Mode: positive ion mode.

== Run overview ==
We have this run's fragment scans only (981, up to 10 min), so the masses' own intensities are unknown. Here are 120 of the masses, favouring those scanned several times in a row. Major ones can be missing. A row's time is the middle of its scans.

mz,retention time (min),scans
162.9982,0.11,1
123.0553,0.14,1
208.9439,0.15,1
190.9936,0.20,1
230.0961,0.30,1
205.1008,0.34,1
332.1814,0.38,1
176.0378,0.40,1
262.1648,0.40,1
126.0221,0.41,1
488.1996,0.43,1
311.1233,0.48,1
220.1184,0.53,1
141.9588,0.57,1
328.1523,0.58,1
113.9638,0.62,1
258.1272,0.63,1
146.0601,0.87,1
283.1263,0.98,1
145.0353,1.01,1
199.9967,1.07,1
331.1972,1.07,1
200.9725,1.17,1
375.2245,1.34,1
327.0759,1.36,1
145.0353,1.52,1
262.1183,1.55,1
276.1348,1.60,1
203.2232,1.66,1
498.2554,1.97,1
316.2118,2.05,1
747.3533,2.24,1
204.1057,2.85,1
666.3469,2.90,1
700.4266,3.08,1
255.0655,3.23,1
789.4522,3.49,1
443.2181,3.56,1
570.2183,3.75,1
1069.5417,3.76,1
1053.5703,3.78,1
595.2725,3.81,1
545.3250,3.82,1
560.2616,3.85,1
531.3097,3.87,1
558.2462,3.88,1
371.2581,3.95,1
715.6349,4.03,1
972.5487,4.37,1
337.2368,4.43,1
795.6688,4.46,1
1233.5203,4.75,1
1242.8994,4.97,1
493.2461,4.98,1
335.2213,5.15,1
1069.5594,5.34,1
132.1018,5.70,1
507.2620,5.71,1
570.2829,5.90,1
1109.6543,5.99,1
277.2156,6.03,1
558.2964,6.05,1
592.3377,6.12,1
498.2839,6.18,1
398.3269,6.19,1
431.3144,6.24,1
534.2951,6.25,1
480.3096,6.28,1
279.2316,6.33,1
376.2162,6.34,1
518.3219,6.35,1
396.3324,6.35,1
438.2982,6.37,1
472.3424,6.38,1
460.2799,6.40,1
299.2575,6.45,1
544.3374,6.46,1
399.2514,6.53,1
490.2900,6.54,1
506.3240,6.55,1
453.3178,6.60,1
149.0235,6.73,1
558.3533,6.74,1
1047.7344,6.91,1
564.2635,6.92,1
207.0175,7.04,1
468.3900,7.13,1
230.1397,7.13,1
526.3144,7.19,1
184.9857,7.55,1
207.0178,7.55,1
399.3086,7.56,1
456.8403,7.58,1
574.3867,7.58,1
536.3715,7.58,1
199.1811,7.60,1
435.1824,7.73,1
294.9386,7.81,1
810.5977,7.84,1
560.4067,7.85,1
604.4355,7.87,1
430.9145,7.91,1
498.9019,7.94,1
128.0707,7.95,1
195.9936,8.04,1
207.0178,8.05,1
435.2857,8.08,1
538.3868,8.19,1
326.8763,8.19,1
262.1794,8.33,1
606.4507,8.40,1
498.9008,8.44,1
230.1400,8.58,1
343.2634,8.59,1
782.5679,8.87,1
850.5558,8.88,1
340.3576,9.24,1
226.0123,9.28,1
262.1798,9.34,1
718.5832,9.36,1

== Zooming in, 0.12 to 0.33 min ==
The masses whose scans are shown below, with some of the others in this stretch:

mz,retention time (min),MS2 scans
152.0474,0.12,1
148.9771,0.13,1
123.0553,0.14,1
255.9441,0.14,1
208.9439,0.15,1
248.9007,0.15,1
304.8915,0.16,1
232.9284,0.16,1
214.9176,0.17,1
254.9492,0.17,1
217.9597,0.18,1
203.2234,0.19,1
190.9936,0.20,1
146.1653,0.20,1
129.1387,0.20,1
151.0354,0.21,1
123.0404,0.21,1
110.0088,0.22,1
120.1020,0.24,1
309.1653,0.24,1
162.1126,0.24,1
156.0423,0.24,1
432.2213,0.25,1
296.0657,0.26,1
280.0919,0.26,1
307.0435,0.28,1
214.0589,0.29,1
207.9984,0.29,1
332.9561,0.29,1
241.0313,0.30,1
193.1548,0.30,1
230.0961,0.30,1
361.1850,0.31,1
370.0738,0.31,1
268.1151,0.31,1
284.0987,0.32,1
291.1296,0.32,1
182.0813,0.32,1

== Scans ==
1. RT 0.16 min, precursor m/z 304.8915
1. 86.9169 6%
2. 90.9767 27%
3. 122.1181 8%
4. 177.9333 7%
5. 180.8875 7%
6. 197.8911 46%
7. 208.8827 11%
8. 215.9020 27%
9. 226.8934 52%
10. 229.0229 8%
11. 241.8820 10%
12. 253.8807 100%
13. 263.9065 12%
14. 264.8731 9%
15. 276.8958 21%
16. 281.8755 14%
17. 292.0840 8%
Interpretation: Reads as inorganic or metal-containing ion. (p = 0.80)

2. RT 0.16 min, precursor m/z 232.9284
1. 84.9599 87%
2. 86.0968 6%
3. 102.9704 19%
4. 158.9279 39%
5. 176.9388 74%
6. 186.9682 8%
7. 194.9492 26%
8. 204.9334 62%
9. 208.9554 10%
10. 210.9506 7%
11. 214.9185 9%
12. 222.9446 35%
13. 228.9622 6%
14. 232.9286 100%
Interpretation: Reads as inorganic or metal-containing ion. (p = 0.80)

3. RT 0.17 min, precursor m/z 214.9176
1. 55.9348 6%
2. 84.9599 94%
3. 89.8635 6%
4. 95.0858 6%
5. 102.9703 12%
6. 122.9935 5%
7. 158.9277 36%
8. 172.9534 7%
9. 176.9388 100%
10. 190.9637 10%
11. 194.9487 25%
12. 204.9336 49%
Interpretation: Reads as inorganic or metal-containing ion. (p = 0.80)

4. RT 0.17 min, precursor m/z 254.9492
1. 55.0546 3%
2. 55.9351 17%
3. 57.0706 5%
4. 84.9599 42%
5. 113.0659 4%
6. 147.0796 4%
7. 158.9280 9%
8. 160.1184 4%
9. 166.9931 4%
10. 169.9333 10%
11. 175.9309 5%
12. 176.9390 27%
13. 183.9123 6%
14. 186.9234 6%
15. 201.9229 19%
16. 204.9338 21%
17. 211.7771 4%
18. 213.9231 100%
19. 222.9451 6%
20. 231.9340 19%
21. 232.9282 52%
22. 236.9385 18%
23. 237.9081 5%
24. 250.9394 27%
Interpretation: Reads as inorganic or metal-containing ion. (p = 0.80)

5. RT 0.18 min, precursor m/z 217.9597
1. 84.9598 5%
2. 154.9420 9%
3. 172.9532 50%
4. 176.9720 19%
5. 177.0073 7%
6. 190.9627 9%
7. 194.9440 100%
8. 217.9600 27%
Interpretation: Reads as inorganic or metal-containing ion. (p = 0.80)

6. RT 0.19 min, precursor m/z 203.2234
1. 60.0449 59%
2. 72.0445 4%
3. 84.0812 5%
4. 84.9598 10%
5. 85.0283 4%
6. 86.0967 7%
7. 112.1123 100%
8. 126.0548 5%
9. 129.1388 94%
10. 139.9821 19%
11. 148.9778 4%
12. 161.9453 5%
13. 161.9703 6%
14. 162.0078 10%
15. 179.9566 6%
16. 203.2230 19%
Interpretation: Tentatively Spermine, NCCCNCCCCNCCCN (C10H26N4, [M+H]+). Much of the strong signal is not assigned to this ion.

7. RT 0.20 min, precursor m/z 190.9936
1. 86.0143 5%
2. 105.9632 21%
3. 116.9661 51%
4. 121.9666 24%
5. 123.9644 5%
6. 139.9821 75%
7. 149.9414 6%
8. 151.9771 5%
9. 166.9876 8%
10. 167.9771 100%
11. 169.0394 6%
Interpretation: Reads as inorganic or metal-containing ion. (p = 0.80)

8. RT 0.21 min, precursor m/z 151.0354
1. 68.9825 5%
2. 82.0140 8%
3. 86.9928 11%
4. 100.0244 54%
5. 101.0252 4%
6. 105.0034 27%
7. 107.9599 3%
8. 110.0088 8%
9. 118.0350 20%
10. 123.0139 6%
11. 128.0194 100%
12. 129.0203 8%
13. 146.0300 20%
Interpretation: Reads as magnesium adduct ion (MgC5H7N2O2+). (p = 0.79)

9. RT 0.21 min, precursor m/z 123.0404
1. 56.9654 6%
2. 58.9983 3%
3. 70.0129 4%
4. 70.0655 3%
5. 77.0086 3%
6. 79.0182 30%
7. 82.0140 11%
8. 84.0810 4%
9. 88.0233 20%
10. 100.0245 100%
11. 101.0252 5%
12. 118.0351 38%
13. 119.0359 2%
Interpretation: Reads as magnesium adduct ion (MgC4H7N2O+). A better scan would help confirm this. (p = 0.85)

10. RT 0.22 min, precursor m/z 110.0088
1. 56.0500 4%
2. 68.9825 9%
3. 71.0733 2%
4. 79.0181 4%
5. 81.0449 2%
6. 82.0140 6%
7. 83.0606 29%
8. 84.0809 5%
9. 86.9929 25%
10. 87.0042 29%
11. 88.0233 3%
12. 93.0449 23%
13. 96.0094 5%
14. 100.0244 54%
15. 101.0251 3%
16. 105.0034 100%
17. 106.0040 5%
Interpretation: Reads as magnesium adduct ion (MgC3H4NO2+). (p = 0.80)

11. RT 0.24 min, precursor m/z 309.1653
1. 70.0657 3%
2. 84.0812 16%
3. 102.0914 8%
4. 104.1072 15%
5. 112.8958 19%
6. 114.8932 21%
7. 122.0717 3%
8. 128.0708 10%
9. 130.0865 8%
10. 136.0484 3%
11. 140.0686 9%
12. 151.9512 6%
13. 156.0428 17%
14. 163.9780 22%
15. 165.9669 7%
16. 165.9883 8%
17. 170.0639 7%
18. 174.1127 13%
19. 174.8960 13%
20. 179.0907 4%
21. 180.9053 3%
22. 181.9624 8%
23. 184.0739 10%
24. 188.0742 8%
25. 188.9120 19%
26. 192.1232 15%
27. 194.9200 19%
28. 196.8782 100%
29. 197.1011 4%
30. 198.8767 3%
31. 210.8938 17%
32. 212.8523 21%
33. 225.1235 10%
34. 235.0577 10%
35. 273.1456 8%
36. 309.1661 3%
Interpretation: The ion is C12H25N2O7+. A better scan would help confirm this. Much of the strong signal is not assigned to this ion.

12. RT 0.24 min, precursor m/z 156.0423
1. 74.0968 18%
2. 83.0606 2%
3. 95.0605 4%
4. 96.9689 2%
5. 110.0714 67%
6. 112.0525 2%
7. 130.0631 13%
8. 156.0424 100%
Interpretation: Reads as inorganic or metal-containing ion. A better scan would help confirm this. (p = 0.78)

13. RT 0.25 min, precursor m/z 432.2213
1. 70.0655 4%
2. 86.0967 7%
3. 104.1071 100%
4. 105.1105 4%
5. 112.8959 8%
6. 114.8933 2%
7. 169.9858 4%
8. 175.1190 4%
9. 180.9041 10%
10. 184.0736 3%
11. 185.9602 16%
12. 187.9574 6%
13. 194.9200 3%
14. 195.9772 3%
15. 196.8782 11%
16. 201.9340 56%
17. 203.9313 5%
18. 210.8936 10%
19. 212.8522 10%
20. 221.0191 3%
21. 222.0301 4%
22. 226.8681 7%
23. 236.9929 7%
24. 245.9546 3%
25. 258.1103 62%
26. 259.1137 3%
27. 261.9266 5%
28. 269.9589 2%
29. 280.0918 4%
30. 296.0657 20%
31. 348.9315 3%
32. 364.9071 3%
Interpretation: Small ions: 104.1071 C5H14NO+, 86.0967 C5H12N+.

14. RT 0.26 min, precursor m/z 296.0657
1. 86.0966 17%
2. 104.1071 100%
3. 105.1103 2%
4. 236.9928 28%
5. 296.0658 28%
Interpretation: Likely Glycero-3-phosphocholine, C[N+](C)(C)CCOP(=O)([O-])OCC(O)CO (C8H20NO6P, [M+K]+). (p = 0.87). Likely class: Glycerophospholipids.
Peak formulas, by exact mass: 296.0658 precursor | 236.9928 C5H11KO6P+ (piece *CCOP(=O)([O-])OCC(O)CO) | 104.1071 C5H14NO+ choline | 86.0966 C5H12N+
Possible structures for C8H20NO6P [M+K]+ (probability): Glycero-3-phosphocholine, C[N+](C)(C)CCOP(=O)([O-])OCC(O)CO 0.87 | something else 0.13

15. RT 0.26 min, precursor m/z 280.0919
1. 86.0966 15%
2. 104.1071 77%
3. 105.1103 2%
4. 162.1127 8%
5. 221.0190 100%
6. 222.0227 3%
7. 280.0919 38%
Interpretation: Elutes with scan 14, and together they fit one molecule, C8H20NO6P, as [M+K]+ there and [M+Na]+ here. C8H20NO6P, seen as [M+Na]+; assigned to Glycero-3-phosphocholine, C[N+](C)(C)CCOP(=O)([O-])OCC(O)CO. (p = 0.98).
Peak formulas, by exact mass: 280.0919 precursor | 221.0190 C5H11NaO6P+ (piece *CCOP(=O)([O-])OCC(O)CO) | 162.1127 C7H16NO3+ | 104.1071 C5H14NO+ choline | 86.0966 C5H12N+
Possible structures for C8H20NO6P [M+Na]+ (probability): Glycero-3-phosphocholine, C[N+](C)(C)CCOP(=O)([O-])OCC(O)CO 0.98 | something else 0.02

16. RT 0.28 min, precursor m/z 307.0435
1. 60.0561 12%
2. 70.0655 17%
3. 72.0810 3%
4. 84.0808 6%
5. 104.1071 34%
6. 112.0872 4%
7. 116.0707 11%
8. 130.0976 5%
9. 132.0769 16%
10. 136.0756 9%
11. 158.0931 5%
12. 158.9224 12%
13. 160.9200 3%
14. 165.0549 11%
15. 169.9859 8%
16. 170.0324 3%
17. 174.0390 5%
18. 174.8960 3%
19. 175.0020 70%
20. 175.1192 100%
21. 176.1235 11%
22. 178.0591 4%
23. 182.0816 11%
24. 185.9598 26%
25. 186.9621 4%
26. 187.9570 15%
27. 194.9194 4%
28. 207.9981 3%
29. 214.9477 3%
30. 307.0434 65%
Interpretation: Neutral losses: C5H8O4 to 175.0020. Small ions: 116.0707 C5H10NO2+, 104.1071 C5H14NO+, 84.0808 C5H10N+, 70.0655 C4H8N+.

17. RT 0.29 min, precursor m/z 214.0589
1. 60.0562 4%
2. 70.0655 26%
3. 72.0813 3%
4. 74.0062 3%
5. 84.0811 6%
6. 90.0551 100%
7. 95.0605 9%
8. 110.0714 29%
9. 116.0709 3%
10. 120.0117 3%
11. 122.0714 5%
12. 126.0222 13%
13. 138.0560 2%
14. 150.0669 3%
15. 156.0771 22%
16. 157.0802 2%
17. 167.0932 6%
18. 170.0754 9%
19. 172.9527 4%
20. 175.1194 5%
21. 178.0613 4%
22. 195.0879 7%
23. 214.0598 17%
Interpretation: Ion formula probably C6H13KN3O3+. A better scan would help confirm this. (p = 0.74).
Peak formulas, by exact mass: 214.0598 precursor | 156.0771 C6H10N3O2+ | 122.0714 C6H8N3+ | 110.0714 C5H8N3+ | 95.0605 C5H7N2+ | 90.0551 C3H8NO2+ | 84.0811 C5H10N+ | 70.0655 C4H8N+
Possible structures for C6H13N3O3 [M+K]+ (probability): Citrulline, NC(=O)NCCCC(N)C(=O)O 0.18 | something else 0.82

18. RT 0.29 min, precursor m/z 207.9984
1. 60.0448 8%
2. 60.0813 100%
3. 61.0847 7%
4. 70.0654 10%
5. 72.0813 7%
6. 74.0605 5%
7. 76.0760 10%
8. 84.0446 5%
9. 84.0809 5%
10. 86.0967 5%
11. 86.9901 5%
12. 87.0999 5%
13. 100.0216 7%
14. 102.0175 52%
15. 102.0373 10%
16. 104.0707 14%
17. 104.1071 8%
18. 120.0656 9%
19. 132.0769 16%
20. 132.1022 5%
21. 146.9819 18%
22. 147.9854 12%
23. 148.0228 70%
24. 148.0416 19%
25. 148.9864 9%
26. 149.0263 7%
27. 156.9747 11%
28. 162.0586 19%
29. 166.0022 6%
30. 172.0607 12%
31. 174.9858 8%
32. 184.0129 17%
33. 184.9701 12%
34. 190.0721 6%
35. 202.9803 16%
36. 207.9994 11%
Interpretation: Unassigned.

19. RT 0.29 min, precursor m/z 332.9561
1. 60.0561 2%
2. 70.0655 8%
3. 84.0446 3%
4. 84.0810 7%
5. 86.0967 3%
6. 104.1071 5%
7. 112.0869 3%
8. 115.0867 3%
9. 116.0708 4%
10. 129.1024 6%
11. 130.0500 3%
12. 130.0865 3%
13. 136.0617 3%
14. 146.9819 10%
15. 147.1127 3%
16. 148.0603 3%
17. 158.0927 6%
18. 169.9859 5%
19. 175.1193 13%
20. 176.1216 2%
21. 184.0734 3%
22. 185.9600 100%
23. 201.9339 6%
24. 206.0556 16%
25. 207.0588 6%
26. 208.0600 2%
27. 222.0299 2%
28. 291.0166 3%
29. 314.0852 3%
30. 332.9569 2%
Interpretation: Small ions: 129.1024 C6H13N2O+, 84.0810 C5H10N+, 70.0655 C4H8N+.

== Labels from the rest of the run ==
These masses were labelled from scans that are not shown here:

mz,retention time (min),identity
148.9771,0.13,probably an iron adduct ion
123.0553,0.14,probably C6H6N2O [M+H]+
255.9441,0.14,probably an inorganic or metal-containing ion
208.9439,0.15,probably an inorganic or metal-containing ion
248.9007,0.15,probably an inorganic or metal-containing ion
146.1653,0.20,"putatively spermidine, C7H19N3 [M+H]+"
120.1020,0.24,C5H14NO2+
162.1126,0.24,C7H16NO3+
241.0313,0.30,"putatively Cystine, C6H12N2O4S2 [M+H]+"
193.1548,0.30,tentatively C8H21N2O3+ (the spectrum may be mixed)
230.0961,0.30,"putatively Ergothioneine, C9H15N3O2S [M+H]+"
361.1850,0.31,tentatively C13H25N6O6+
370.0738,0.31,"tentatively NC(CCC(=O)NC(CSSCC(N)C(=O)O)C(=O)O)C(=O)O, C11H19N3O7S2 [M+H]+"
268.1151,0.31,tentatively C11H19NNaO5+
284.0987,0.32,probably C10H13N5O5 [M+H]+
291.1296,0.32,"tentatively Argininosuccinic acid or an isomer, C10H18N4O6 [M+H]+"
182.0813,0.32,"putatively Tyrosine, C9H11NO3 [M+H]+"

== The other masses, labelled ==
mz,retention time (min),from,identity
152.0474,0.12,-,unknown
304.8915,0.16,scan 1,probably an inorganic or metal-containing ion
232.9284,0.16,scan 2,probably an inorganic or metal-containing ion
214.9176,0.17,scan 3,probably an inorganic or metal-containing ion
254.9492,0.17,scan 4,probably an inorganic or metal-containing ion
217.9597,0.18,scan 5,probably an inorganic or metal-containing ion
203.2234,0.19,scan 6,"tentatively Spermine, C10H26N4 [M+H]+ (the spectrum may be mixed)"
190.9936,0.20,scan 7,probably an inorganic or metal-containing ion
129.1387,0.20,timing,probably [M+H-NH3]+ of the molecule that gives 146.1653 (putatively spermidine)
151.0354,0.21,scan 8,probably a magnesium adduct ion
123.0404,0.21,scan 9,probably a magnesium adduct ion
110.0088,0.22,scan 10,probably a magnesium adduct ion
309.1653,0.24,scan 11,probably C12H25N2O7+ (the spectrum may be mixed)
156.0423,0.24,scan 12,probably an inorganic or metal-containing ion
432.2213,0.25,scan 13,unknown
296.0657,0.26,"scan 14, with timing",probably [M+K]+ of the molecule that gives 280.0919 (Glycero-3-phosphocholine)
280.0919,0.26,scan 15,"Glycero-3-phosphocholine, C8H20NO6P [M+Na]+"
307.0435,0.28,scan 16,unknown
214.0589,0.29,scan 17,tentatively C6H13KN3O3+
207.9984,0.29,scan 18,unknown
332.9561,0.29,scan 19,unknown

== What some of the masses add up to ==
- At 0.20 min, 2 masses probably come from one molecule, putatively spermidine (C7H19N3): 146.1653 [M+H]+ and 129.1387 [M+H-NH3]+.
- At 0.26 min, 2 masses probably come from one molecule, Glycero-3-phosphocholine (C8H20NO6P): 280.0919 [M+Na]+ and 296.0657 [M+K]+.